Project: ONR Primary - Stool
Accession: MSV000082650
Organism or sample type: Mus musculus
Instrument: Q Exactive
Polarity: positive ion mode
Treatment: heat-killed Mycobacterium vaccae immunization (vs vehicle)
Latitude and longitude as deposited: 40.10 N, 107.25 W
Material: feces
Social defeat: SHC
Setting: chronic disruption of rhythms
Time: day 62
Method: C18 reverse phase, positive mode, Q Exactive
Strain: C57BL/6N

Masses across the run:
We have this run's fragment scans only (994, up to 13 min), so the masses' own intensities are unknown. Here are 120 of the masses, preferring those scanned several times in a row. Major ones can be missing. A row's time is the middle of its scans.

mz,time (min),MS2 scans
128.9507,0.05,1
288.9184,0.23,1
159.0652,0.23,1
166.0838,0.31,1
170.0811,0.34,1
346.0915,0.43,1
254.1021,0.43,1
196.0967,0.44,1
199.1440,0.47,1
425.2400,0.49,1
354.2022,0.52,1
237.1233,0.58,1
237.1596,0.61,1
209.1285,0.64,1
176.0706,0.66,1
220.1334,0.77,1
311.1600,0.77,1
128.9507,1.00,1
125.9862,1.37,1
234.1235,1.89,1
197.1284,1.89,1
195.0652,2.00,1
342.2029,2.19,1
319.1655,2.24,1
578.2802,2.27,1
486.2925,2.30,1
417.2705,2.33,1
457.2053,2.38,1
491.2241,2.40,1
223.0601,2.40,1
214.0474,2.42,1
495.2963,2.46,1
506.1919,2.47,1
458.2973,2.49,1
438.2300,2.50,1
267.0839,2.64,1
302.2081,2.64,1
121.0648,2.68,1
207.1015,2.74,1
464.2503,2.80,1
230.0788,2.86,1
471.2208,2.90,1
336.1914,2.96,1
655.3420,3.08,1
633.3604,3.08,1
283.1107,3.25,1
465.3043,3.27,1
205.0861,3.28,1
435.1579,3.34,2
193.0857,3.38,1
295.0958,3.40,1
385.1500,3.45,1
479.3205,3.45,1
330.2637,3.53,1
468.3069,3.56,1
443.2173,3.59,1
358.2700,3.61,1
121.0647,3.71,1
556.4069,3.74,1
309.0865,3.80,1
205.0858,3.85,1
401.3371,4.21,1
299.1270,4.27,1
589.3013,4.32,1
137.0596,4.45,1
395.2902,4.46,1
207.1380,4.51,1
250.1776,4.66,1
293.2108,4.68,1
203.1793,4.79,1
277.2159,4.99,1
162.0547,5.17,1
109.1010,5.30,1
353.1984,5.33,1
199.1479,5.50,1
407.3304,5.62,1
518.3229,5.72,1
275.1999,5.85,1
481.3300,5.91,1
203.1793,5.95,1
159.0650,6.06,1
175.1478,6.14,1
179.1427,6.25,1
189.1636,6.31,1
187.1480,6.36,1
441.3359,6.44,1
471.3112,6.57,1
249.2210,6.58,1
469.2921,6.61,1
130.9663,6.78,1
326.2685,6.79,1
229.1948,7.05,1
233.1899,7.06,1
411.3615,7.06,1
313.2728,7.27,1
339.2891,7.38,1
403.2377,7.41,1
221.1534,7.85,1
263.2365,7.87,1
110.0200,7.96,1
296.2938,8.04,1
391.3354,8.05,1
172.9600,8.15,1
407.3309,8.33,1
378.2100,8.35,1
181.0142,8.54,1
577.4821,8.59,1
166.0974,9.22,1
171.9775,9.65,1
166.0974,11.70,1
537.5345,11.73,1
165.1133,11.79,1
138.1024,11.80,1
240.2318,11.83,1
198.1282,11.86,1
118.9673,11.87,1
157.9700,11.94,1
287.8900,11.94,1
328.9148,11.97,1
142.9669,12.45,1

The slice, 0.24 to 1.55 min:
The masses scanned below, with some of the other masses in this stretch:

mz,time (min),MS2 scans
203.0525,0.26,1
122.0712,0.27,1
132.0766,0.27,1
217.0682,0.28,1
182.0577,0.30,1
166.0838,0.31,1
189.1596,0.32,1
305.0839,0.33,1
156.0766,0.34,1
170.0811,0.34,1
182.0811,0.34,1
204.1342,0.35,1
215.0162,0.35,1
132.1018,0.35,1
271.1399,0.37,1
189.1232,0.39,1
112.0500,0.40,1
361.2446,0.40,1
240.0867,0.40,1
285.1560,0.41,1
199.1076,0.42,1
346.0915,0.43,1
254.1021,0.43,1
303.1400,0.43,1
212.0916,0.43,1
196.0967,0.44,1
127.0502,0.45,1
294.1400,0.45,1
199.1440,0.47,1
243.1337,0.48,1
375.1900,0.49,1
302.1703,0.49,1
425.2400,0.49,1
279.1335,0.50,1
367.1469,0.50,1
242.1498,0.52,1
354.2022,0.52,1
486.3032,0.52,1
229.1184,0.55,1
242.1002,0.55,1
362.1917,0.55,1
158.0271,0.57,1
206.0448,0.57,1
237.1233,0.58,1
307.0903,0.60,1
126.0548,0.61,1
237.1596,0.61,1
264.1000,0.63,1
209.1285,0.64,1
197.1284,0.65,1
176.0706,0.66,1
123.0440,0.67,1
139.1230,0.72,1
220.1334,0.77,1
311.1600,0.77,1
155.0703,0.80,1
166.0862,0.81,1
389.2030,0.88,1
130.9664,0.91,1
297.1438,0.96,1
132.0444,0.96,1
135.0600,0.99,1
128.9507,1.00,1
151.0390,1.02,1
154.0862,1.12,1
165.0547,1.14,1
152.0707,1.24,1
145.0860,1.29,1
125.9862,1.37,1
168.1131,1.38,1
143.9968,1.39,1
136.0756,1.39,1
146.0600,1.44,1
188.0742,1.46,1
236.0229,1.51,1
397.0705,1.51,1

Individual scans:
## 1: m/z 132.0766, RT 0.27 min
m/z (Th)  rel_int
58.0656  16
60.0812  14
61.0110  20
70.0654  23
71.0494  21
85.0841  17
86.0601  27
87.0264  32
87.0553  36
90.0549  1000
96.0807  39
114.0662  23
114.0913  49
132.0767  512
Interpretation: [M+H]+ of C4H9N3O2, probably Creatine, CN(CC(=O)O)C(=N)N. Likely class: Carboxylic acids and derivatives.
Ranked candidates for C4H9N3O2 [M+H]+: Creatine, CN(CC(=O)O)C(=N)N, p=0.83; not listed, p=0.17
Peak assignments: 90.0549 C3H8NO2+ (loss of CH2N2); 132.0767 C4H10N3O2+ precursor

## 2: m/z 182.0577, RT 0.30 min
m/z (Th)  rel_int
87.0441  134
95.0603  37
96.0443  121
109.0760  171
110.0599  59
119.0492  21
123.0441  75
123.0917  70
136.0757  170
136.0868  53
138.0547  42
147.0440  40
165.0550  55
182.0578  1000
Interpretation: Tentative composition C7H13KNO2+. Another ion of the same compound would help confirm this.

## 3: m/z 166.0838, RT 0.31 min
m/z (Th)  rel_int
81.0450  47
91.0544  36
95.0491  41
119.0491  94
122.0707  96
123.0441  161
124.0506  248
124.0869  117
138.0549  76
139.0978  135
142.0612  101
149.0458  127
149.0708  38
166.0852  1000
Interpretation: Small ions: 124.0869 C6H10N3+, 124.0506 C5H6N3O+, 122.0707 C6H8N3+.

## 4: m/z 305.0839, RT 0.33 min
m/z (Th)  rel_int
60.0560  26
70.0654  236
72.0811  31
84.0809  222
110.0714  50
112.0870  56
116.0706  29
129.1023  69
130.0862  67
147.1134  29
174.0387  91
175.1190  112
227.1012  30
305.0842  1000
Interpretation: Small ions: 130.0862 C6H12NO2+, 116.0706 C5H10NO2+, 112.0870 C5H10N3+, 110.0714 C5H8N3+, 84.0809 C5H10N+, 72.0811 C4H10N+, 70.0654 C4H8N+. Possible markers: 110.0714 (histidine immonium), 84.0809 (lysine or pipecolate immonium), 70.0654 (proline immonium).

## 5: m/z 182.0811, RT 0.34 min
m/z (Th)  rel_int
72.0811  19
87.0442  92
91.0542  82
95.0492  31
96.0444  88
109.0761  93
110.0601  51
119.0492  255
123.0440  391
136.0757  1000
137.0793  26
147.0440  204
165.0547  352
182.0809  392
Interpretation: C9H11NO3, seen as [M+H]+. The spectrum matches Tyrosine, NC(Cc1ccc(O)cc1)C(=O)O (MSI level 2). A positional isomer or stereoisomer could give the same spectrum. Belongs to Organic acids and derivatives / Carboxylic acids and derivatives.
Peak assignments: 91.0542 C7H7+ (loss of C2H5NO3); 95.0492 C6H7O+ (loss of C3H5NO2); 119.0492 C8H7O+ (loss of CH5NO2); 123.0440 C7H7O2+ (loss of C2H5NO); 136.0757 C8H10NO+ (loss of CH2O2); 147.0440 C9H7O2+ (loss of H2O + NH3); 165.0547 C9H9O3+ (loss of NH3); 182.0809 C9H12NO3+ precursor

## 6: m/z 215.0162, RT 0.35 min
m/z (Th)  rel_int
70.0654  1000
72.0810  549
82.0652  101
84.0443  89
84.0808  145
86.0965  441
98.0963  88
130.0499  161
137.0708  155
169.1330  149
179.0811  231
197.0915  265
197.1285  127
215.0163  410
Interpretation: No annotation.

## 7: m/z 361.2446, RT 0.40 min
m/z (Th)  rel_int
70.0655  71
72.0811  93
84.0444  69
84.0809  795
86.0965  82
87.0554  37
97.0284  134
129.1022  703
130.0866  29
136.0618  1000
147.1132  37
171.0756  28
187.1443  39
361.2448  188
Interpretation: Small ions: 136.0618 C5H6N5+, 129.1022 C6H13N2O+, 97.0284 C5H5O2+, 86.0965 C5H12N+, 84.0809 C5H10N+, 84.0444 C4H6NO+, 72.0811 C4H10N+, 70.0655 C4H8N+. Possible markers: 136.0618 (protonated adenine), 84.0809 (lysine or pipecolate immonium).

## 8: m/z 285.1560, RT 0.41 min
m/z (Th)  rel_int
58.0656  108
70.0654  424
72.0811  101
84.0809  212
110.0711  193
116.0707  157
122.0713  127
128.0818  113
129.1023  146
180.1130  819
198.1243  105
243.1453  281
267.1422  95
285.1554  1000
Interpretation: C12H21N4O4+; most likely C12H20N4O4 as [M+H]+. No structure assigned. Likely class: Carboxylic acids and derivatives.
Ranked candidates for C12H20N4O4 [M+H]+: CC(=O)NC(CCCN=C1NC(=O)C(C)N1C)C(=O)O (in silico), p=0.13; not listed, p=0.87
Peak assignments: 58.0656 C3H8N+; 70.0654 C4H8N+; 72.0811 C4H10N+; 84.0809 C5H10N+; 110.0711 C5H8N3+; 116.0707 C5H10NO2+; 122.0713 C6H8N3+; 128.0818 C5H10N3O+; 129.1023 C6H13N2O+; 180.1130 C9H14N3O+; 198.1243 C9H16N3O2+ (loss of C3H5NO2); 243.1453 C10H19N4O3+ (loss of C2H2O); 285.1554 C12H21N4O4+ precursor

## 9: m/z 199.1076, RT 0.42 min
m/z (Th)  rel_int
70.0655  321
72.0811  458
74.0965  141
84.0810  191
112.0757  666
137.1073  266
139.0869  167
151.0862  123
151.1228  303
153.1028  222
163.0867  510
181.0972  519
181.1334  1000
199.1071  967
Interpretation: Appears at about the same time as scan 5, and the two masses fit one molecule, C9H11NO3, as [M+H]+ there and [M+NH4]+ here. That would make the ion C9H15N2O3+.
Peak assignments: 70.0655 C4H8N+; 72.0811 C4H10N+; 74.0965 C4H12N+; 84.0810 C5H10N+; 112.0757 C6H10NO+ (loss of C3H5NO2); 137.1073 C8H13N2+ (loss of CH2O3); 139.0869 C7H11N2O+ (loss of C2H4O2); 151.0862 C8H11N2O+ (loss of CH4O2); 153.1028 C8H13N2O+ (loss of CH2O2); 163.0867 C9H11N2O+ (loss of 2 H2O); 181.0972 C9H13N2O2+ (loss of H2O); 199.1071 C9H15N2O3+ precursor

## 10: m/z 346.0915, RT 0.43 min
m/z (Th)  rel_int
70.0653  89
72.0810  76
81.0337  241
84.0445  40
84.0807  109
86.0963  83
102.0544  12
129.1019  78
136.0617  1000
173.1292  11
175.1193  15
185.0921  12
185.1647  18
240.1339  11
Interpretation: Tentatively COP(=O)(O)OCC1OC(n2cnc3c(N)ncnc32)CC1O or a related isomer (C11H16N5O6P, [M+H]+). Likely class: Purine nucleotides.
Ranked candidates for C11H16N5O6P [M+H]+: COP(=O)(O)OCC1OC(n2cnc3c(N)ncnc32)CC1O, p=0.14; COC1CC(n2cnc3c(N)ncnc32)OC1COP(=O)(O)O, p=0.13; not listed, p=0.73
Peak assignments: 70.0653 C4H8N+; 72.0810 C4H10N+; 81.0337 C5H5O+; 84.0807 C5H10N+; 86.0963 C5H12N+; 129.1019 C6H13N2O+; 136.0617 C5H6N5+

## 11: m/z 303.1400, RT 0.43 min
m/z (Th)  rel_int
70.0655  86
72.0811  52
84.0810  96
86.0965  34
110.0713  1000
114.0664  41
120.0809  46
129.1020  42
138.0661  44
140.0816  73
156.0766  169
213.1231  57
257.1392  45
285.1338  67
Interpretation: Small ions: 156.0766 C6H10N3O2+, 140.0816 C6H10N3O+, 110.0713 C5H8N3+, 84.0810 C5H10N+, 72.0811 C4H10N+, 70.0655 C4H8N+. Possible markers: 110.0713 (histidine immonium).

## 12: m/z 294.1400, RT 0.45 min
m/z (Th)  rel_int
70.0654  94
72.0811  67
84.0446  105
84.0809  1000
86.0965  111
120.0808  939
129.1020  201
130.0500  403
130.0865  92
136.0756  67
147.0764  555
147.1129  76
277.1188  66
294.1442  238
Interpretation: Formula candidates: C9H20N5O6+, score 0.19. Small ions: 147.0764 C5H11N2O3+, 86.0965 C5H12N+, 84.0809 C5H10N+, 84.0446 C4H6NO+, 72.0811 C4H10N+, 70.0654 C4H8N+. Possible markers: 84.0809 (lysine or pipecolate immonium).

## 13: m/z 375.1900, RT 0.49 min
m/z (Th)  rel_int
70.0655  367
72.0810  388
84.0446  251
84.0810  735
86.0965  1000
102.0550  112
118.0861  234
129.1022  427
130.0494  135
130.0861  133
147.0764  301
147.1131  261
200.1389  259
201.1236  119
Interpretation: Formula candidates: C20H27N2O5+, score 0.19. Small ions: 147.1131 C6H15N2O2+, 147.0764 C5H11N2O3+, 130.0861 C6H12NO2+, 130.0494 C5H8NO3+, 129.1022 C6H13N2O+, 118.0861 C5H12NO2+, 102.0550 C4H8NO2+, 86.0965 C5H12N+, 84.0810 C5H10N+, 84.0446 C4H6NO+, 72.0810 C4H10N+, 70.0655 C4H8N+. Possible markers: 86.0965 (leucine or isoleucine immonium), 84.0810 (lysine or pipecolate immonium), 84.0446 (glutamate or glutamine fragment).

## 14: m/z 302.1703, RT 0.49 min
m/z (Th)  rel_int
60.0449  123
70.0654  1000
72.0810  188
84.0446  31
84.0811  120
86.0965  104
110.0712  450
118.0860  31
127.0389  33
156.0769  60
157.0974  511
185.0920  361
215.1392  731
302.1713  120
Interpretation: [M+H]+ of C13H23N3O5; probably Ser-Pro-Val, CC(C)C(NC(=O)C1CCCN1C(=O)C(N)CO)C(=O)O or a near isomer. Likely class: Carboxylic acids and derivatives.
Peak assignments: 60.0449 C2H6NO+; 70.0654 C4H8N+; 72.0810 C4H10N+; 84.0811 C5H10N+; 86.0965 C5H12N+; 110.0712 C5H8N3+; 156.0769 C6H10N3O2+; 157.0974 C7H13N2O2+; 185.0920 C8H13N2O3+; 215.1392 C10H19N2O3+ (loss of C3H5NO2); 302.1713 C13H24N3O5+ precursor

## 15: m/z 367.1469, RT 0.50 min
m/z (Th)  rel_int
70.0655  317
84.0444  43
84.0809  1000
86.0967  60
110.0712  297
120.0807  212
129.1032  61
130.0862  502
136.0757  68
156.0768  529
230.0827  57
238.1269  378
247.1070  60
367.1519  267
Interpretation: Small ions: 156.0768 C6H10N3O2+, 136.0757 C8H10NO+, 130.0862 C6H12NO2+, 120.0807 C8H10N+, 110.0712 C5H8N3+, 86.0967 C5H12N+, 84.0809 C5H10N+, 70.0655 C4H8N+. Possible markers: 120.0807 (phenylalanine immonium), 110.0712 (histidine immonium), 84.0809 (lysine or pipecolate immonium).

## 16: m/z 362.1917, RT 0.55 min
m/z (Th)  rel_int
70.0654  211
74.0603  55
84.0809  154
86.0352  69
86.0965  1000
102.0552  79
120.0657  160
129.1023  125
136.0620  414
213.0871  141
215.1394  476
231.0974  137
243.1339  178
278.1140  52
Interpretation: Tentatively Ile-Glu-Thr, CCC(C)C(N)C(=O)NC(CCC(=O)O)C(=O)NC(C(=O)O)C(C)O or a related isomer (C15H27N3O7, [M+H]+). Likely class: Polypeptides.
Ranked candidates for C15H27N3O7 [M+H]+: Ile-Glu-Thr, CCC(C)C(N)C(=O)NC(CCC(=O)O)C(=O)NC(C(=O)O)C(C)O, p=0.42; Leu-Glu-Thr, CC(C)CC(N)C(=O)NC(CCC(=O)O)C(=O)NC(C(=O)O)C(C)O, p=0.07; not listed, p=0.51
Peak assignments: 70.0654 C4H8N+; 74.0603 C3H8NO+; 84.0809 C5H10N+; 86.0965 C5H12N+; 102.0552 C4H8NO2+; 120.0657 C4H10NO3+; 129.1023 C6H13N2O+; 213.0871 C9H13N2O4+; 215.1394 C10H19N2O3+; 231.0974 C9H15N2O5+; 243.1339 C11H19N2O4+; 278.1140 C13H16N3O4+

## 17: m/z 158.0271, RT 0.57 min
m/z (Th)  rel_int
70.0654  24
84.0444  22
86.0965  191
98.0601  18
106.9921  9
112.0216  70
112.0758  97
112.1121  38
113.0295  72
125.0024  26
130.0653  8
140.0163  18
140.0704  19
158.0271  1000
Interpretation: Tentative composition C6H8NO2S+.

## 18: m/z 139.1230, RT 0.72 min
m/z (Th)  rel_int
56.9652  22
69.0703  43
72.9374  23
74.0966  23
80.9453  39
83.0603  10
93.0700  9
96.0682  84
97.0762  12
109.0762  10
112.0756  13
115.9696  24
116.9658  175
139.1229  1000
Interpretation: Tentative composition C8H15N2+. Another ion of the same compound would help confirm this.

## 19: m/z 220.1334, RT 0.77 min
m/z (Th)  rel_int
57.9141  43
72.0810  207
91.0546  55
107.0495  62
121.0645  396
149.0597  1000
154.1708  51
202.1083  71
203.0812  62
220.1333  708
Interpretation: The ion is C13H18NO2+.
Peak assignments: 72.0810 C4H10N+; 91.0546 C7H7+; 107.0495 C7H7O+; 121.0645 C8H9O+ (loss of C5H9NO); 149.0597 C9H9O2+ (loss of C4H9N); 220.1333 C13H18NO2+ precursor

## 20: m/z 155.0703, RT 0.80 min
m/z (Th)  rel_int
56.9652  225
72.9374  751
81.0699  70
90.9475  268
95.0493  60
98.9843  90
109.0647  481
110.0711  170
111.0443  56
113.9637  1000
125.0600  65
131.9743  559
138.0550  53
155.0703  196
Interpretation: The ion is C8H11O3+. Some main peaks are unassigned, so the spectrum may be mixed.

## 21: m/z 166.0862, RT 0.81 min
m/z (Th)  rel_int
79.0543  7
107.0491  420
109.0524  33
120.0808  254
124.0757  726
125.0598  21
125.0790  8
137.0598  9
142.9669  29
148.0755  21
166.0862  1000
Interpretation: C9H12NO2+; most likely C9H11NO2 as [M+H]+. No structure assigned.
Ranked candidates for C9H11NO2 [M+H]+: N-(4-hydroxy-2-methylphenyl)acetamide, CC(=O)Nc1ccc(O)cc1C, p=0.35; not listed, p=0.65
Peak assignments: 107.0491 C7H7O+ (loss of C2H5NO); 120.0808 C8H10N+ (loss of CH2O2); 124.0757 C7H10NO+ (loss of C2H2O); 166.0862 C9H12NO2+ precursor

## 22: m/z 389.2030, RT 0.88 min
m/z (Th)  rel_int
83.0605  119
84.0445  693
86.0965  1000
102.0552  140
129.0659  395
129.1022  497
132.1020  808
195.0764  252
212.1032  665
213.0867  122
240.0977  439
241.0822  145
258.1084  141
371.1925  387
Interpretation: C16H29N4O7+; most likely C16H28N4O7 as [M+H]+. No structure assigned. Likely class: Carboxylic acids and derivatives.
Ranked candidates for C16H28N4O7 [M+H]+: Gln-Glu-Leu, CC(C)CC(NC(=O)C(CCC(=O)O)NC(=O)C(N)CCC(N)=O)C(=O)O, p=0.34; Gln-Glu-Ile, CCC(C)C(NC(=O)C(CCC(=O)O)NC(=O)C(N)CCC(N)=O)C(=O)O, p=0.09; Glu-Gln-Leu, CC(C)CC(NC(=O)C(CCC(N)=O)NC(=O)C(N)CCC(=O)O)C(=O)O, p=0.08; not listed, p=0.49
Peak assignments: 83.0605 C4H7N2+; 84.0445 C4H6NO+; 86.0965 C5H12N+; 102.0552 C4H8NO2+; 129.0659 C5H9N2O2+; 129.1022 C6H13N2O+; 132.1020 C6H14NO2+; 195.0764 C9H11N2O3+; 212.1032 C9H14N3O3+; 213.0867 C9H13N2O4+; 240.0977 C10H14N3O4+; 241.0822 C10H13N2O5+; 258.1084 C10H16N3O5+; 371.1925 C16H27N4O6+ (loss of H2O)

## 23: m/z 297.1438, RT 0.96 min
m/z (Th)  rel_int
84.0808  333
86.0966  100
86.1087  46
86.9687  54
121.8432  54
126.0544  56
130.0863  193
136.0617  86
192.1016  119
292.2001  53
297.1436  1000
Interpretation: Tentative composition C14H21N2O5+. Another ion of the same compound would help confirm this.
Peak assignments: 84.0808 C5H10N+; 86.0966 C5H12N+; 126.0544 C6H8NO2+; 130.0863 C6H12NO2+; 192.1016 C11H14NO2+; 297.1436 C14H21N2O5+ precursor

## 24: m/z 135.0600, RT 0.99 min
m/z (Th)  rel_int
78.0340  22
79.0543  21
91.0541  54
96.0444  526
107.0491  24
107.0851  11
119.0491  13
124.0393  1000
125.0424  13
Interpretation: Not annotated.

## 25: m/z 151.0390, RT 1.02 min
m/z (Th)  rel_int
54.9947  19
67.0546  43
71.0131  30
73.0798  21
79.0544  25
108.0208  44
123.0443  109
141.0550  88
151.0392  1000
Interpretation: C8H7O3+; most likely C8H6O3 as [M+H]+. No structure assigned.
Ranked candidates for C8H6O3 [M+H]+: 6-hydroxy-2-oxabicyclo[3.3.1]nona-1(9),5,7-trien-3-one, O=C1Cc2cc(ccc2O)O1, p=0.09; 6H-furo[2,3-b]pyran-3-carbaldehyde, O=Cc1coc2c1C=CCO2, p=0.05; 4-methyl-3,6-dioxocyclohexa-1,4-diene-1-carbaldehyde, CC1=CC(=O)C(C=O)=CC1=O, p=0.03; not listed, p=0.83
Peak assignments: 67.0546 C5H7+ (loss of C3O3); 71.0131 C3H3O2+ (loss of C5H4O); 79.0544 C6H7+ (loss of C2O3); 108.0208 C6H4O2+•; 123.0443 C7H7O2+ (loss of CO); 151.0392 C8H7O3+ precursor

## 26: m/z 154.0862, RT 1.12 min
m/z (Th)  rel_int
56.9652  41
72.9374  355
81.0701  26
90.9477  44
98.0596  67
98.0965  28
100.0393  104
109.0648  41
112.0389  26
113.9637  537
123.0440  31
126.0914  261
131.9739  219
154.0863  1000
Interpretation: Tentative composition C8H12NO2+.

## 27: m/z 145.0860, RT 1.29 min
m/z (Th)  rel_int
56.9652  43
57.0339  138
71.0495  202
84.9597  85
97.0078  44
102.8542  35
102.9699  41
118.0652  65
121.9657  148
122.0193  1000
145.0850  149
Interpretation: The ion is C7H13O3+. Some main peaks are unassigned, so the spectrum may be mixed.

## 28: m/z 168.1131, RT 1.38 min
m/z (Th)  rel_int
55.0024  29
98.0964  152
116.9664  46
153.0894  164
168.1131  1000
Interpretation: C8H14N3O+; most likely C8H13N3O as [M+H]+. No structure assigned.
Peak assignments: 98.0964 C6H12N+ (loss of C2H2N2O); 153.0894 C7H11N3O+•; 168.1131 C8H14N3O+ precursor

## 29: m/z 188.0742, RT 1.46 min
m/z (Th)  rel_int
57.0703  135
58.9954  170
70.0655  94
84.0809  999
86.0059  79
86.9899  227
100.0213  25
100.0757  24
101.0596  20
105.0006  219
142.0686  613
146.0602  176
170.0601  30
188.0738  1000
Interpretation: C8H14NO2S+; most likely C8H13NO2S as [M+H]+. No structure assigned. Likely class: Carboxylic acids and derivatives.
Ranked candidates for C8H13NO2S [M+H]+: 2-butan-2-yl-4,5-dihydro-1,3-thiazole-4-carboxylic acid, CCC(C)C1=NC(C(=O)O)CS1, p=0.34; CCCCC1=NC(C(=O)O)CS1 (in silico), p=0.11; not listed, p=0.55
Peak assignments: 57.0703 C4H9+; 58.9954 C2H3S+; 70.0655 C4H8N+; 84.0809 C5H10N+; 86.0059 C3H4NS+; 86.9899 C3H3OS+; 105.0006 C3H5O2S+ (loss of C5H9N); 142.0686 C7H12NS+ (loss of CH2O2); 188.0738 C8H14NO2S+ precursor

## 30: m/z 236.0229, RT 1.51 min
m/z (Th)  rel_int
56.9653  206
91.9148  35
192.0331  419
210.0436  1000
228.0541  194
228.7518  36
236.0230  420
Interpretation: Probably not a sample metabolite as such: calcium adduct ion, CaC9H10NO4+.

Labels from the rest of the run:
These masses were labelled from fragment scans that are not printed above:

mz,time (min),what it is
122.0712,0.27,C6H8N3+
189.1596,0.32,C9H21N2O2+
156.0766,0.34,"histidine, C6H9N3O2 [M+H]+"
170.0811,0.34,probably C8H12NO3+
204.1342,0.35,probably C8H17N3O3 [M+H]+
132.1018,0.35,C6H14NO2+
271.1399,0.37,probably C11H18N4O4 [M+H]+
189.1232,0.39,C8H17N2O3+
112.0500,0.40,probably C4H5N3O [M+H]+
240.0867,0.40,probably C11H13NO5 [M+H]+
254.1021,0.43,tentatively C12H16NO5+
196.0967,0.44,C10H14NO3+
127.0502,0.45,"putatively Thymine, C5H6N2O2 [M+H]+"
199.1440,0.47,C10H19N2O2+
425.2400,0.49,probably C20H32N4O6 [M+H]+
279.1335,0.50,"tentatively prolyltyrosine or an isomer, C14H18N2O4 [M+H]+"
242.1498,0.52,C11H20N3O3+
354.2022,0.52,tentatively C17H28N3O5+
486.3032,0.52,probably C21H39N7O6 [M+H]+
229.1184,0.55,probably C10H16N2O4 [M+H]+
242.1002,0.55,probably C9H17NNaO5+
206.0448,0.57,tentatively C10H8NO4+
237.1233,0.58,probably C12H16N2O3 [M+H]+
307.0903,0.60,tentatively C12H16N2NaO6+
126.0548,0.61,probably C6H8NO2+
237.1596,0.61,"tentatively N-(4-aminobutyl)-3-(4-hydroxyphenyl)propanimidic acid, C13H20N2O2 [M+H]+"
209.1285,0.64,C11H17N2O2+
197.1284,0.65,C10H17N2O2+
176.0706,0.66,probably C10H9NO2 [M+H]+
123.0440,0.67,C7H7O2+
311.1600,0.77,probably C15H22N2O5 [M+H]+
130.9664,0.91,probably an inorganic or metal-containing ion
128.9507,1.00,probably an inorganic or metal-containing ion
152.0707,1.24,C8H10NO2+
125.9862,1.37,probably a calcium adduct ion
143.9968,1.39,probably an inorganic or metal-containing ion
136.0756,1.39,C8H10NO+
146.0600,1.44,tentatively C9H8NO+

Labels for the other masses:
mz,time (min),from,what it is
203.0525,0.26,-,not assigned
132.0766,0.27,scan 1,"likely Creatine, C4H9N3O2 [M+H]+"
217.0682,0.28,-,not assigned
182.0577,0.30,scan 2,tentatively C7H13KNO2+
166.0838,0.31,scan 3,not assigned
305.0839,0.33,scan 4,not assigned
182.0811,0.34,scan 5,"putatively Tyrosine, C9H11NO3 [M+H]+"
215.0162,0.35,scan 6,not assigned
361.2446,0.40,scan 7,not assigned
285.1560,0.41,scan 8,probably C12H20N4O4 [M+H]+
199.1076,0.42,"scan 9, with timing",probably [M+NH4]+ of the molecule that gives 182.0811 (putatively Tyrosine)
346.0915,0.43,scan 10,"tentatively COP(=O)(O)OCC1OC(n2cnc3c(N)ncnc32)CC1O or an isomer, C11H16N5O6P [M+H]+"
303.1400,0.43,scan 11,not assigned
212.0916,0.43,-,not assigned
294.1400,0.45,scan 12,not assigned
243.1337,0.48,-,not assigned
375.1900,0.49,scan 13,not assigned
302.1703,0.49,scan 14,"likely Ser-Pro-Val or an isomer, C13H23N3O5 [M+H]+"
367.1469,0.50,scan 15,not assigned
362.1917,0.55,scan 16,"tentatively Ile-Glu-Thr or an isomer, C15H27N3O7 [M+H]+"
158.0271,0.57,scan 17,tentatively C6H8NO2S+
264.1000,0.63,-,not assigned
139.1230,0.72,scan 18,tentatively C8H15N2+
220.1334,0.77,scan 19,C13H18NO2+
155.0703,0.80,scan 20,probably C8H11O3+ (the spectrum may be mixed)
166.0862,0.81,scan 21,probably C9H11NO2 [M+H]+
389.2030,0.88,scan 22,probably C16H28N4O7 [M+H]+
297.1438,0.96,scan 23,tentatively C14H21N2O5+
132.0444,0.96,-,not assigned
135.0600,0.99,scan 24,not assigned
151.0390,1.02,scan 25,probably C8H6O3 [M+H]+
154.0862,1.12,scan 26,tentatively C8H12NO2+
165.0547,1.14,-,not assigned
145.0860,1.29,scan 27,probably C7H13O3+ (the spectrum may be mixed)
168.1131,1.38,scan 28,probably C8H13N3O [M+H]+
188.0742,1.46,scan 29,probably C8H13NO2S [M+H]+
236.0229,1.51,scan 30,probably a calcium adduct ion
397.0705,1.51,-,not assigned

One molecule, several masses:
- At 0.34 min, 2 masses probably come from one molecule, putatively Tyrosine (C9H11NO3): 182.0811 [M+H]+ and 199.1076 [M+NH4]+.